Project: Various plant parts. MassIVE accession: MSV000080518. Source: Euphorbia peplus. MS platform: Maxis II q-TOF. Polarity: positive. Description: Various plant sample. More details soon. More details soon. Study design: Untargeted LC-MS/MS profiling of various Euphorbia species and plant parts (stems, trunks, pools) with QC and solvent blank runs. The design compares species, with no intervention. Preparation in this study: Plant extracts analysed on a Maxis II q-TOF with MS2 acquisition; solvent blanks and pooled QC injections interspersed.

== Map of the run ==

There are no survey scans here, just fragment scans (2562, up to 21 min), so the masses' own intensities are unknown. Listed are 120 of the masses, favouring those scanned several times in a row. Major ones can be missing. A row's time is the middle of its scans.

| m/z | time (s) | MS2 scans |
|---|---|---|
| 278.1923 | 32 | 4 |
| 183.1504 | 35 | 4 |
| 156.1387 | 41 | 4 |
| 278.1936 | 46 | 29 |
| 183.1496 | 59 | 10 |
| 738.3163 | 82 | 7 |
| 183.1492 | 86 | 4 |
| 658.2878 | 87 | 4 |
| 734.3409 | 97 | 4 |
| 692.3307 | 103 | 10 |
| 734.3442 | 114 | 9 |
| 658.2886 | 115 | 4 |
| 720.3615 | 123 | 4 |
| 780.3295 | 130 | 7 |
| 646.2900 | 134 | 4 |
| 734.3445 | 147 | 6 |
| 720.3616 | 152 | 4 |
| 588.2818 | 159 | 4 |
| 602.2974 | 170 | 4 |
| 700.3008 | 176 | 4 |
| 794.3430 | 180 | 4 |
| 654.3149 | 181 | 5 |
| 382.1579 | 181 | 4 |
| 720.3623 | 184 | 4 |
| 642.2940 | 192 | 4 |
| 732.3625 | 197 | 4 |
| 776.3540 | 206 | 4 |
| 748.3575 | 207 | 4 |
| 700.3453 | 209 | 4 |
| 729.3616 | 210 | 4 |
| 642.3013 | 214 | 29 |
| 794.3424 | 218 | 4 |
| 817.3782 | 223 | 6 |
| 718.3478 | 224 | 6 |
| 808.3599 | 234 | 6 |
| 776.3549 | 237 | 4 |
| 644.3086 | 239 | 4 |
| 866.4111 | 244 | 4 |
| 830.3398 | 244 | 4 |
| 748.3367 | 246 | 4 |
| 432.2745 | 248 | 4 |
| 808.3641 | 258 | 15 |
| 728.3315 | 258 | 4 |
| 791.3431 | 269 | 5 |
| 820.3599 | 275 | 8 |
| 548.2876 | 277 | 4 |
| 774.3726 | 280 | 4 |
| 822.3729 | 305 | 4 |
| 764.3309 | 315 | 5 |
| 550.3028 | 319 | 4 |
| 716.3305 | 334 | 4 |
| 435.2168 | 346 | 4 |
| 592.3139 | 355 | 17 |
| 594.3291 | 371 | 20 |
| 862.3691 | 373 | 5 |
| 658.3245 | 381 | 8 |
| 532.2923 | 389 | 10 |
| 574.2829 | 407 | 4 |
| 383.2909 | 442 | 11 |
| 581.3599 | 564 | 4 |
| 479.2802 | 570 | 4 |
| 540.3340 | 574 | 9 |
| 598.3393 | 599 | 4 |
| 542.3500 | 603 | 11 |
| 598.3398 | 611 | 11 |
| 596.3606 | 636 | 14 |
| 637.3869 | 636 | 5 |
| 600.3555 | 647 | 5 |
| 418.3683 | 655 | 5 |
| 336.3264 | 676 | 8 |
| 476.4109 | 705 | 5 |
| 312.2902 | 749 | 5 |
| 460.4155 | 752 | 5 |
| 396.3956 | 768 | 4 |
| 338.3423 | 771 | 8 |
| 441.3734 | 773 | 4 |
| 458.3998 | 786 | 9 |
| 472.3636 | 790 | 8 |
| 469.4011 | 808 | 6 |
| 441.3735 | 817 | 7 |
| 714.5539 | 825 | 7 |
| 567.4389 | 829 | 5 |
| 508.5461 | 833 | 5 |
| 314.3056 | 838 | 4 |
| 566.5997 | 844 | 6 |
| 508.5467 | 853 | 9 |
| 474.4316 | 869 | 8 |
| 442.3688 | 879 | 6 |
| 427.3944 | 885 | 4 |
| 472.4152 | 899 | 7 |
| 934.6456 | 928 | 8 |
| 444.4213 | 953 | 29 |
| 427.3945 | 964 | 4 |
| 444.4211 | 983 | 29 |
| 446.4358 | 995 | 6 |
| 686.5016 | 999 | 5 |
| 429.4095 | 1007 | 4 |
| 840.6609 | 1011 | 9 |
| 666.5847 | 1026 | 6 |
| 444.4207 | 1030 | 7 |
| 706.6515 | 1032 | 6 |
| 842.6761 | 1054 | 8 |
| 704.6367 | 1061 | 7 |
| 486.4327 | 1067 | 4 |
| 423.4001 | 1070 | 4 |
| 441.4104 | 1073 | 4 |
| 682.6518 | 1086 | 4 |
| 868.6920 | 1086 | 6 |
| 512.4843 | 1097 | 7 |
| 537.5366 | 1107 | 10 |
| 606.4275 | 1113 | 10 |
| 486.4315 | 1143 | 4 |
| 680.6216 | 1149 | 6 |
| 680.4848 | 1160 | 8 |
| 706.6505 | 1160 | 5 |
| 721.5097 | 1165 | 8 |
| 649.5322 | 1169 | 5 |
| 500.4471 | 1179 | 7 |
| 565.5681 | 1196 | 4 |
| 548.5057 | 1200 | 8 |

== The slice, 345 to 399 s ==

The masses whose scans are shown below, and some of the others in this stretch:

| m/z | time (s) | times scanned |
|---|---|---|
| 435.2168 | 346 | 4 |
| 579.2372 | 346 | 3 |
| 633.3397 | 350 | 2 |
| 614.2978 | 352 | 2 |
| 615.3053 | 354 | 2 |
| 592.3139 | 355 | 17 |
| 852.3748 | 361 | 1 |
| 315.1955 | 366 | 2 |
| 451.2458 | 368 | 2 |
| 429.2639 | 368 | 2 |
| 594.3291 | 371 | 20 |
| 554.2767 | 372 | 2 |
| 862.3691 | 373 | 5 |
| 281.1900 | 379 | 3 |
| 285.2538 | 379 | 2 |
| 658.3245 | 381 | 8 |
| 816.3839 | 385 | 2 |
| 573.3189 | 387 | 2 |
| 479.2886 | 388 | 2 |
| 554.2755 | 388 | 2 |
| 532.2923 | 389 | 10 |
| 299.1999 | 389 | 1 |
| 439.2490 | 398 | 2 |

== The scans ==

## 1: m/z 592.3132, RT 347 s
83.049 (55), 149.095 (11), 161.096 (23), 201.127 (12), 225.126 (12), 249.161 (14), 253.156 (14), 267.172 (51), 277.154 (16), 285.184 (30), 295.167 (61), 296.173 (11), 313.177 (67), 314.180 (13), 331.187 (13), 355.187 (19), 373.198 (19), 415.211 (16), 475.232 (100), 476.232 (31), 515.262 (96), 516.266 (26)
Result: C31H46NO10+; most likely C31H42O10 as [M+NH4]+. No structure assigned.
Assigned peaks: 83.049 C5H7O+ | 149.095 C10H13O+ | 161.096 C11H13O+ | 201.127 C14H17O+ | 225.126 C16H17O+ | 249.161 C19H21+ | 253.156 C18H21O+ | 267.172 C19H23O+ | 285.184 C19H25O2+ | 295.167 C20H23O2+ | 313.177 C20H25O3+ | 331.187 C20H27O4+ | 355.187 C22H27O4+ | 373.198 C22H29O5+ | 415.211 C24H31O6+ | 475.232 C26H35O8+ | 515.262 C29H39O8+ (C2H7NO2 lost)

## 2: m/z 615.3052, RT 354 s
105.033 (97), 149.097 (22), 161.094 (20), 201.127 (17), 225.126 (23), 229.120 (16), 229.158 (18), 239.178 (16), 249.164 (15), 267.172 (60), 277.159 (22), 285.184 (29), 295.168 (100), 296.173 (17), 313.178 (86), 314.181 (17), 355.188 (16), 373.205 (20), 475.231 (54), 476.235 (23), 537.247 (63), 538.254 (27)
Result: C33H44NO10+; most likely C33H40O10 as [M+NH4]+. No structure assigned. The selected precursor is its M+1 isotope peak.

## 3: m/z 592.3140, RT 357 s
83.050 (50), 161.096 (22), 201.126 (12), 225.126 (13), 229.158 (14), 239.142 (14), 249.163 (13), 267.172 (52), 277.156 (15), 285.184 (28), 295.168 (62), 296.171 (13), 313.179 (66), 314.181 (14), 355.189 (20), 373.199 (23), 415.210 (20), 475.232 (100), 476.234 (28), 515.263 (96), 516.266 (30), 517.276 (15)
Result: C31H46NO10+; most likely C31H42O10 as [M+NH4]+. No structure assigned.
Assigned peaks: 83.050 C5H7O+ | 161.096 C11H13O+ | 201.126 C14H17O+ | 225.126 C16H17O+ | 229.158 C16H21O+ | 239.142 C17H19O+ | 249.163 C19H21+ | 267.172 C19H23O+ | 277.156 C20H21O+ | 285.184 C19H25O2+ | 295.168 C20H23O2+ | 313.179 C20H25O3+ | 355.189 C22H27O4+ | 373.199 C22H29O5+ | 415.210 C24H31O6+ | 475.232 C26H35O8+ | 515.263 C29H39O8+ (C2H7NO2 lost) | 517.276 C29H41O8+ (C2H5NO2 lost)

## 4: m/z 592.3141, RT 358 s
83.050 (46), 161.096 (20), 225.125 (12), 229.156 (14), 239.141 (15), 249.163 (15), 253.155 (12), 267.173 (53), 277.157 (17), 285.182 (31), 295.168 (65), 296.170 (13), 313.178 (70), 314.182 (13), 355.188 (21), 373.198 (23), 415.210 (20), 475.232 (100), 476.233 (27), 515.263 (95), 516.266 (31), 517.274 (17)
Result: C31H46NO10+; most likely C31H42O10 as [M+NH4]+. No structure assigned.
Assigned peaks: 83.050 C5H7O+ | 161.096 C11H13O+ | 225.125 C16H17O+ | 229.156 C16H21O+ | 239.141 C17H19O+ | 249.163 C19H21+ | 253.155 C18H21O+ | 267.173 C19H23O+ | 277.157 C20H21O+ | 285.182 C19H25O2+ | 295.168 C20H23O2+ | 313.178 C20H25O3+ | 355.188 C22H27O4+ | 373.198 C22H29O5+ | 415.210 C24H31O6+ | 475.232 C26H35O8+ | 515.263 C29H39O8+ (C2H7NO2 lost) | 517.274 C29H41O8+ (C2H5NO2 lost)

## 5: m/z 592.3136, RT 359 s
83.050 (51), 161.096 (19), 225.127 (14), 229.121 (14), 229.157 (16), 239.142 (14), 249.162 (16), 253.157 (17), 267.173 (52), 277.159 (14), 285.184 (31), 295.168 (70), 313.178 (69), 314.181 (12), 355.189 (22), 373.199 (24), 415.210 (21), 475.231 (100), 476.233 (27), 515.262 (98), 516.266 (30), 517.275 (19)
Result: C31H46NO10+; most likely C31H42O10 as [M+NH4]+. No structure assigned.
Assigned peaks: 83.050 C5H7O+ | 161.096 C11H13O+ | 225.127 C16H17O+ | 229.121 C15H17O2+ | 229.157 C16H21O+ | 239.142 C17H19O+ | 249.162 C19H21+ | 253.157 C18H21O+ | 267.173 C19H23O+ | 277.159 C20H21O+ | 285.184 C19H25O2+ | 295.168 C20H23O2+ | 313.178 C20H25O3+ | 355.189 C22H27O4+ | 373.199 C22H29O5+ | 415.210 C24H31O6+ | 475.231 C26H35O8+ | 515.262 C29H39O8+ (C2H7NO2 lost) | 517.275 C29H41O8+ (C2H5NO2 lost)

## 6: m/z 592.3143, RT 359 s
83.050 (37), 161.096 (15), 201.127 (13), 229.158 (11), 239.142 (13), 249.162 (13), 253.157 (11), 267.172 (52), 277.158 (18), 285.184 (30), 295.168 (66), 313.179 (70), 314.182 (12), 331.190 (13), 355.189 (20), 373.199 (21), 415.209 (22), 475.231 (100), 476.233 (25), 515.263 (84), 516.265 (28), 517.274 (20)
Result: C31H46NO10+; most likely C31H42O10 as [M+NH4]+. No structure assigned.
Assigned peaks: 83.050 C5H7O+ | 161.096 C11H13O+ | 201.127 C14H17O+ | 229.158 C16H21O+ | 239.142 C17H19O+ | 249.162 C19H21+ | 253.157 C18H21O+ | 267.172 C19H23O+ | 277.158 C20H21O+ | 285.184 C19H25O2+ | 295.168 C20H23O2+ | 313.179 C20H25O3+ | 331.190 C20H27O4+ | 355.189 C22H27O4+ | 373.199 C22H29O5+ | 415.209 C24H31O6+ | 475.231 C26H35O8+ | 515.263 C29H39O8+ (C2H7NO2 lost) | 517.274 C29H41O8+ (C2H5NO2 lost)

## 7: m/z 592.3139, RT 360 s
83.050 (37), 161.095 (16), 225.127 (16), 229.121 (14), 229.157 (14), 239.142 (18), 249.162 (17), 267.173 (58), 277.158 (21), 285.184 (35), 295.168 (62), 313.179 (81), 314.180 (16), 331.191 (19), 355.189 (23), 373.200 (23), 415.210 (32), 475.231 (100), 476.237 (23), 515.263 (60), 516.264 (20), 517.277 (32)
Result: C31H46NO10+; most likely C31H42O10 as [M+NH4]+. No structure assigned.
Assigned peaks: 83.050 C5H7O+ | 161.095 C11H13O+ | 225.127 C16H17O+ | 229.121 C15H17O2+ | 229.157 C16H21O+ | 239.142 C17H19O+ | 249.162 C19H21+ | 267.173 C19H23O+ | 277.158 C20H21O+ | 285.184 C19H25O2+ | 295.168 C20H23O2+ | 313.179 C20H25O3+ | 331.191 C20H27O4+ | 355.189 C22H27O4+ | 373.200 C22H29O5+ | 415.210 C24H31O6+ | 475.231 C26H35O8+ | 515.263 C29H39O8+ (C2H7NO2 lost) | 517.277 C29H41O8+ (C2H5NO2 lost)

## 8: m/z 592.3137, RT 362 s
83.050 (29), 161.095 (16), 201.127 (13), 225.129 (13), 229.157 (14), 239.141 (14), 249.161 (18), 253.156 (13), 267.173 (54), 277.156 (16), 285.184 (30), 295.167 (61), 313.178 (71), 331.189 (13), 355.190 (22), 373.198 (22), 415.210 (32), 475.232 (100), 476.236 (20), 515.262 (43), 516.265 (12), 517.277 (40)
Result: C31H46NO10+; most likely C31H42O10 as [M+NH4]+. No structure assigned.
Assigned peaks: 83.050 C5H7O+ | 161.095 C11H13O+ | 201.127 C14H17O+ | 225.129 C16H17O+ | 229.157 C16H21O+ | 239.141 C17H19O+ | 249.161 C19H21+ | 253.156 C18H21O+ | 267.173 C19H23O+ | 277.156 C20H21O+ | 285.184 C19H25O2+ | 295.167 C20H23O2+ | 313.178 C20H25O3+ | 331.189 C20H27O4+ | 355.190 C22H27O4+ | 373.198 C22H29O5+ | 415.210 C24H31O6+ | 475.232 C26H35O8+ | 515.262 C29H39O8+ (C2H7NO2 lost) | 517.277 C29H41O8+ (C2H5NO2 lost)

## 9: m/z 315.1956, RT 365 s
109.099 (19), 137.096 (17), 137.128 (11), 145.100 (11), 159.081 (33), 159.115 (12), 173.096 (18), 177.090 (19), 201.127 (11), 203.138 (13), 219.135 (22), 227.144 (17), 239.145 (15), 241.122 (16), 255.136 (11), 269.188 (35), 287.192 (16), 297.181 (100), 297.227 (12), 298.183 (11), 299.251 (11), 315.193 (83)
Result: Composition C20H27O3+; not identified further.
Assigned peaks: 137.096 C9H13O+ | 145.100 C11H13+ | 159.081 C11H11O+ | 159.115 C12H15+ | 173.096 C12H13O+ | 177.090 C11H13O2+ | 201.127 C14H17O+ | 219.135 C14H19O2+ (C6H8O lost) | 227.144 C16H19O+ (C4H8O2 lost) | 239.145 C17H19O+ (C3H8O2 lost) | 241.122 C16H17O2+ (C4H10O lost) | 255.136 C17H19O2+ (C3H8O lost) | 269.188 C19H25O+ (CH2O2 lost) | 297.181 C20H25O2+ (H2O lost) | 315.193 C20H27O3+ (precursor)

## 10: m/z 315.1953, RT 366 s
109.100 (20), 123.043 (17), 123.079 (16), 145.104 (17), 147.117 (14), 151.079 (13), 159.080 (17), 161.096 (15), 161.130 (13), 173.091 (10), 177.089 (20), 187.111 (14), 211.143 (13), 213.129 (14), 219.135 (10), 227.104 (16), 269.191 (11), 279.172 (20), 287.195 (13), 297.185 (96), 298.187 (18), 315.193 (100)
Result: Composition C20H27O3+; not identified further.
Assigned peaks: 109.100 C8H13+ | 123.043 C7H7O2+ | 123.079 C8H11O+ | 147.117 C11H15+ | 159.080 C11H11O+ | 161.096 C11H13O+ | 161.130 C12H17+ | 177.089 C11H13O2+ | 187.111 C13H15O+ | 213.129 C15H17O+ | 219.135 C14H19O2+ (C6H8O lost) | 227.104 C15H15O2+ (C5H12O lost) | 269.191 C19H25O+ (CH2O2 lost) | 279.172 C20H23O+ (2 H2O lost) | 297.185 C20H25O2+ (H2O lost) | 315.193 C20H27O3+ (precursor)

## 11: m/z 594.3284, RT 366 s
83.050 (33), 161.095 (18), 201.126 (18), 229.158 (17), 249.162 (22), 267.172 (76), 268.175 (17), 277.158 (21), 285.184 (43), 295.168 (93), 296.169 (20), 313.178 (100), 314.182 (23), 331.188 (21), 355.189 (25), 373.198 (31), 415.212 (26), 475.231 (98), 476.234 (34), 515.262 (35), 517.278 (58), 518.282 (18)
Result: Formula candidates: C31H48NO10+, score 0.16. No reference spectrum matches.

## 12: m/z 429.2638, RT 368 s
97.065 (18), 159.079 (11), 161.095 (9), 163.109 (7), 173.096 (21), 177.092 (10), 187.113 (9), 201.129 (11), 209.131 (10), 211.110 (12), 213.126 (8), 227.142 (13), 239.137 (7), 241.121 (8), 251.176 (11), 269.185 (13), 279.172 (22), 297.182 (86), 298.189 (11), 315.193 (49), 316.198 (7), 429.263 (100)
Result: Tentative composition C26H37O5+.
Assigned peaks: 97.065 C6H9O+ | 159.079 C11H11O+ | 161.095 C11H13O+ | 163.109 C11H15O+ | 173.096 C12H13O+ | 177.092 C11H13O2+ | 187.113 C13H15O+ | 201.129 C14H17O+ | 209.131 C16H17+ | 211.110 C15H15O+ | 213.126 C15H17O+ | 227.142 C16H19O+ | 241.121 C16H17O2+ | 251.176 C19H23+ | 279.172 C20H23O+ | 297.182 C20H25O2+ | 315.193 C20H27O3+ | 429.263 C26H37O5+ (precursor)

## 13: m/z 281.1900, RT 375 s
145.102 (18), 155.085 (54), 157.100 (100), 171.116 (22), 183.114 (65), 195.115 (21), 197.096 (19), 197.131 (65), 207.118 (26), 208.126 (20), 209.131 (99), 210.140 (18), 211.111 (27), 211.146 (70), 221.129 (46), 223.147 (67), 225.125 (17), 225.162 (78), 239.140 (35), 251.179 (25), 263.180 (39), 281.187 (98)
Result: Composition C20H25O+; not identified further.
Assigned peaks: 145.102 C11H13+ | 155.085 C12H11+ | 157.100 C12H13+ | 171.116 C13H15+ | 183.114 C14H15+ (C6H10O lost) | 195.115 C15H15+ (C5H10O lost) | 197.096 C14H13O+ (C6H12 lost) | 197.131 C15H17+ (C5H8O lost) | 207.118 C16H15+ (C4H10O lost) | 209.131 C16H17+ (C4H8O lost) | 211.111 C15H15O+ (C5H10 lost) | 211.146 C16H19+ (C4H6O lost) | 223.147 C17H19+ (C3H6O lost) | 225.125 C16H17O+ (C4H8 lost) | 225.162 C17H21+ (C3H4O lost) | 239.140 C17H19O+ (C3H6 lost) | 251.179 C19H23+ (CH2O lost) | 263.180 C20H23+ (H2O lost) | 281.187 C20H25O+ (precursor)

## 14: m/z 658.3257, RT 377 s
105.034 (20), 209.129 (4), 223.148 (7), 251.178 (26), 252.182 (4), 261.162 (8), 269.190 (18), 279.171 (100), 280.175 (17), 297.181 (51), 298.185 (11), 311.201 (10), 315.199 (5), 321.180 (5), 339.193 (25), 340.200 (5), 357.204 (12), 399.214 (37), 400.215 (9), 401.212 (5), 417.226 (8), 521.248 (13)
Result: C35H48NO11+; most likely C35H44O11 as [M+NH4]+. No structure assigned.
Assigned peaks: 105.034 C7H5O+ | 223.148 C17H19+ | 251.178 C19H23+ | 261.162 C20H21+ | 269.190 C19H25O+ | 279.171 C20H23O+ | 297.181 C20H25O2+ | 311.201 C21H27O2+ | 339.193 C22H27O3+ | 357.204 C22H29O4+ | 399.214 C24H31O5+ | 417.226 C24H33O6+ | 521.248 C31H37O7+

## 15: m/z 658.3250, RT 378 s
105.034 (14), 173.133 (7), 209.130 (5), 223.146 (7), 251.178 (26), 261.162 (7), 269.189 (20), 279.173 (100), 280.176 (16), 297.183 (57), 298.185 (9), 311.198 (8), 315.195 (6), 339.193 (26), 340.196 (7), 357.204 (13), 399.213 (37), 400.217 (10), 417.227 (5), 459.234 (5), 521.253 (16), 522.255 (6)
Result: C35H48NO11+; most likely C35H44O11 as [M+NH4]+. No structure assigned.
Assigned peaks: 105.034 C7H5O+ | 173.133 C13H17+ | 209.130 C16H17+ | 223.146 C17H19+ | 251.178 C19H23+ | 261.162 C20H21+ | 269.189 C19H25O+ | 279.173 C20H23O+ | 297.183 C20H25O2+ | 311.198 C21H27O2+ | 315.195 C20H27O3+ | 339.193 C22H27O3+ | 357.204 C22H29O4+ | 399.213 C24H31O5+ | 459.234 C26H35O7+ | 521.253 C31H37O7+

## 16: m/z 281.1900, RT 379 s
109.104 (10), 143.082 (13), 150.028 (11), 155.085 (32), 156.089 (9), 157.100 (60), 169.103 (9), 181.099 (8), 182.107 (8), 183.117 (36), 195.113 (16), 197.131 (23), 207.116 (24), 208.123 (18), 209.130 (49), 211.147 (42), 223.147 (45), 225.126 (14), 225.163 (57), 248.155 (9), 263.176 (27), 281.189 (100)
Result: Composition C20H25O+; not identified further.
Assigned peaks: 155.085 C12H11+ | 157.100 C12H13+ | 181.099 C14H13+ | 183.117 C14H15+ (C6H10O lost) | 197.131 C15H17+ (C5H8O lost) | 207.116 C16H15+ (C4H10O lost) | 209.130 C16H17+ (C4H8O lost) | 211.147 C16H19+ (C4H6O lost) | 223.147 C17H19+ (C3H6O lost) | 225.126 C16H17O+ (C4H8 lost) | 225.163 C17H21+ (C3H4O lost) | 263.176 C20H23+ (H2O lost) | 281.189 C20H25O+ (precursor)

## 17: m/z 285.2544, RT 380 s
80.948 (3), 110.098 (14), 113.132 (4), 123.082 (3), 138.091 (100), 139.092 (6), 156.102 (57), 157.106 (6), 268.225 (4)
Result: C16H33N2O2+; most likely C16H29NO2 as [M+NH4]+. No structure assigned.
Chance of each structure for C16H29NO2 [M+NH4]+: CCCCCCCCOC(=O)CCCCCCC#N (in silico): 0.14 | CCCCC(CC)COC(=O)CCCCCCC#N (in silico): 0.05 | not listed: 0.81
Assigned peaks: 110.098 C7H12N+ | 138.091 C8H12NO+ | 156.102 C8H14NO2+ | 268.225 C16H30NO2+ (NH3 lost)

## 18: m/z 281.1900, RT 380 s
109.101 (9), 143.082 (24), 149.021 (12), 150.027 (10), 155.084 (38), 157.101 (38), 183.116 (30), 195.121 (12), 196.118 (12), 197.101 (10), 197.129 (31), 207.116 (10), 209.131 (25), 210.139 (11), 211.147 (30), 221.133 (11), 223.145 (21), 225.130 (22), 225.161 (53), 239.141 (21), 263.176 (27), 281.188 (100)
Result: Composition C20H25O+; not identified further.
Assigned peaks: 109.101 C8H13+ | 155.084 C12H11+ | 157.101 C12H13+ | 183.116 C14H15+ (C6H10O lost) | 207.116 C16H15+ (C4H10O lost) | 209.131 C16H17+ (C4H8O lost) | 211.147 C16H19+ (C4H6O lost) | 221.133 C17H17+ (C3H8O lost) | 223.145 C17H19+ (C3H6O lost) | 225.161 C17H21+ (C3H4O lost) | 239.141 C17H19O+ (C3H6 lost) | 263.176 C20H23+ (H2O lost) | 281.188 C20H25O+ (precursor)

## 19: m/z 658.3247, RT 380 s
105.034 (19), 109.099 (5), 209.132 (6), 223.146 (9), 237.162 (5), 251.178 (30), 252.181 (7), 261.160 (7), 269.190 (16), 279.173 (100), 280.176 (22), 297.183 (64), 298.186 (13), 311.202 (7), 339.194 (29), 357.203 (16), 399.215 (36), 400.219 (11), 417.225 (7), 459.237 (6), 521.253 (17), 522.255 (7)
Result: C35H48NO11+; most likely C35H44O11 as [M+NH4]+. No structure assigned.
Assigned peaks: 105.034 C7H5O+ | 109.099 C8H13+ | 209.132 C16H17+ | 223.146 C17H19+ | 237.162 C18H21+ | 251.178 C19H23+ | 261.160 C20H21+ | 269.190 C19H25O+ | 279.173 C20H23O+ | 297.183 C20H25O2+ | 311.202 C21H27O2+ | 339.194 C22H27O3+ | 357.203 C22H29O4+ | 399.215 C24H31O5+ | 417.225 C24H33O6+ | 459.237 C26H35O7+ | 521.253 C31H37O7+

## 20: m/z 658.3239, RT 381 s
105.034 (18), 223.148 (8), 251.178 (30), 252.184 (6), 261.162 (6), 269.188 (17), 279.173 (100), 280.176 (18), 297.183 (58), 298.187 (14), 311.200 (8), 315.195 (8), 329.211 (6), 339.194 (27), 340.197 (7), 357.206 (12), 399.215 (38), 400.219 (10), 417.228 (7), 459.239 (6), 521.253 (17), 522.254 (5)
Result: C35H48NO11+; most likely C35H44O11 as [M+NH4]+. No structure assigned.
Assigned peaks: 105.034 C7H5O+ | 223.148 C17H19+ | 251.178 C19H23+ | 261.162 C20H21+ | 269.188 C19H25O+ | 279.173 C20H23O+ | 297.183 C20H25O2+ | 311.200 C21H27O2+ | 315.195 C20H27O3+ | 329.211 C21H29O3+ | 339.194 C22H27O3+ | 357.206 C22H29O4+ | 399.215 C24H31O5+ | 459.239 C26H35O7+ | 521.253 C31H37O7+

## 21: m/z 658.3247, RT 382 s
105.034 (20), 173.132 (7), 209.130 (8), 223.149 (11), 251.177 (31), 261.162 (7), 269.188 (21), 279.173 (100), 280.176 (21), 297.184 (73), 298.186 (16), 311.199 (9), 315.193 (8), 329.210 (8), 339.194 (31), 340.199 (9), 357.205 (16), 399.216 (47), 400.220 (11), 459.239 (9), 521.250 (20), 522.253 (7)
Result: C35H48NO11+; most likely C35H44O11 as [M+NH4]+. No structure assigned.
Assigned peaks: 105.034 C7H5O+ | 173.132 C13H17+ | 209.130 C16H17+ | 223.149 C17H19+ | 251.177 C19H23+ | 261.162 C20H21+ | 269.188 C19H25O+ | 279.173 C20H23O+ | 297.184 C20H25O2+ | 311.199 C21H27O2+ | 315.193 C20H27O3+ | 329.210 C21H29O3+ | 339.194 C22H27O3+ | 357.205 C22H29O4+ | 399.216 C24H31O5+ | 459.239 C26H35O7+ | 521.250 C31H37O7+

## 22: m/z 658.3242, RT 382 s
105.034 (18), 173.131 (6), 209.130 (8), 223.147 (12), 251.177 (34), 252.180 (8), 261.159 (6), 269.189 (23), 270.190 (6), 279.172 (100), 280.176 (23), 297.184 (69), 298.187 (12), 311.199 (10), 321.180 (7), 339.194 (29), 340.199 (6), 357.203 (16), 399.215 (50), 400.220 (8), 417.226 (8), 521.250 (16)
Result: C35H48NO11+; most likely C35H44O11 as [M+NH4]+. No structure assigned.
Assigned peaks: 105.034 C7H5O+ | 173.131 C13H17+ | 209.130 C16H17+ | 223.147 C17H19+ | 251.177 C19H23+ | 269.189 C19H25O+ | 279.172 C20H23O+ | 297.184 C20H25O2+ | 311.199 C21H27O2+ | 339.194 C22H27O3+ | 357.203 C22H29O4+ | 399.215 C24H31O5+ | 417.226 C24H33O6+ | 521.250 C31H37O7+

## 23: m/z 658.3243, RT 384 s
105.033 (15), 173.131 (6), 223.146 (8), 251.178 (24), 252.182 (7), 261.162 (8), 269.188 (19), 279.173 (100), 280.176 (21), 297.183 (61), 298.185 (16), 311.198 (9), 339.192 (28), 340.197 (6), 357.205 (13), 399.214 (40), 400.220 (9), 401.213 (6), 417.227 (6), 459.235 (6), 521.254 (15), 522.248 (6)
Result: C35H48NO11+; most likely C35H44O11 as [M+NH4]+. No structure assigned.
Assigned peaks: 105.033 C7H5O+ | 173.131 C13H17+ | 223.146 C17H19+ | 251.178 C19H23+ | 261.162 C20H21+ | 269.188 C19H25O+ | 279.173 C20H23O+ | 297.183 C20H25O2+ | 311.198 C21H27O2+ | 339.192 C22H27O3+ | 357.205 C22H29O4+ | 399.214 C24H31O5+ | 417.227 C24H33O6+ | 459.235 C26H35O7+ | 521.254 C31H37O7+ | 522.248 C30H36NO7+

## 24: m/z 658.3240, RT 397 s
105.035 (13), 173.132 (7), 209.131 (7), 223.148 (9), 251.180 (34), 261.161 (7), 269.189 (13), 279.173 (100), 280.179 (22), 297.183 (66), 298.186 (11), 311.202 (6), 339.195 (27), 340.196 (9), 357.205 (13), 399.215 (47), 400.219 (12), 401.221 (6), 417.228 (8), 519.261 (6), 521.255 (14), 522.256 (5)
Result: C35H48NO11+; most likely C35H44O11 as [M+NH4]+. No structure assigned.
Assigned peaks: 105.035 C7H5O+ | 173.132 C13H17+ | 209.131 C16H17+ | 223.148 C17H19+ | 251.180 C19H23+ | 261.161 C20H21+ | 269.189 C19H25O+ | 279.173 C20H23O+ | 297.183 C20H25O2+ | 339.195 C22H27O3+ | 357.205 C22H29O4+ | 399.215 C24H31O5+ | 519.261 C28H39O9+ | 521.255 C31H37O7+

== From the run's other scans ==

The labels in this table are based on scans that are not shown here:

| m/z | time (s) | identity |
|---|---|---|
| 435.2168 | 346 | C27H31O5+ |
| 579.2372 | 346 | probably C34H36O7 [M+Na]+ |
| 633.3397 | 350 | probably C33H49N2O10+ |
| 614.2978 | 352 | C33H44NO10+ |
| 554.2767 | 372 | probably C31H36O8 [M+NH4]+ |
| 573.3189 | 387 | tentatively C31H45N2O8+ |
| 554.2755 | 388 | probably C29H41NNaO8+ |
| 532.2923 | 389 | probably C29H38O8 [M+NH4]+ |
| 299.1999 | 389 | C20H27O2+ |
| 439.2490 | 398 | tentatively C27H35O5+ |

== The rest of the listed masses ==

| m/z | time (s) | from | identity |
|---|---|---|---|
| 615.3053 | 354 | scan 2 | perhaps an isotope peak of C33H44NO10+ |
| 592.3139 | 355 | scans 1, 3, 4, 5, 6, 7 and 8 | probably C31H42O10 [M+NH4]+ |
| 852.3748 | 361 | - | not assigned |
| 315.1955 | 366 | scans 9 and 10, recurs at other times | C20H27O3+ (perhaps background, or a peak's tail) |
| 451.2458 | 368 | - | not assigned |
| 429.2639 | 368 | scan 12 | tentatively C26H37O5+ |
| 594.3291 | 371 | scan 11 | not assigned |
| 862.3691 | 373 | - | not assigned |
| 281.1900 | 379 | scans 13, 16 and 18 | C20H25O+ |
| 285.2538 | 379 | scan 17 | probably C16H29NO2 [M+NH4]+ |
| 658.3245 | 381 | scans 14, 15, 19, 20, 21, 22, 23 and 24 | probably C35H44O11 [M+NH4]+ |
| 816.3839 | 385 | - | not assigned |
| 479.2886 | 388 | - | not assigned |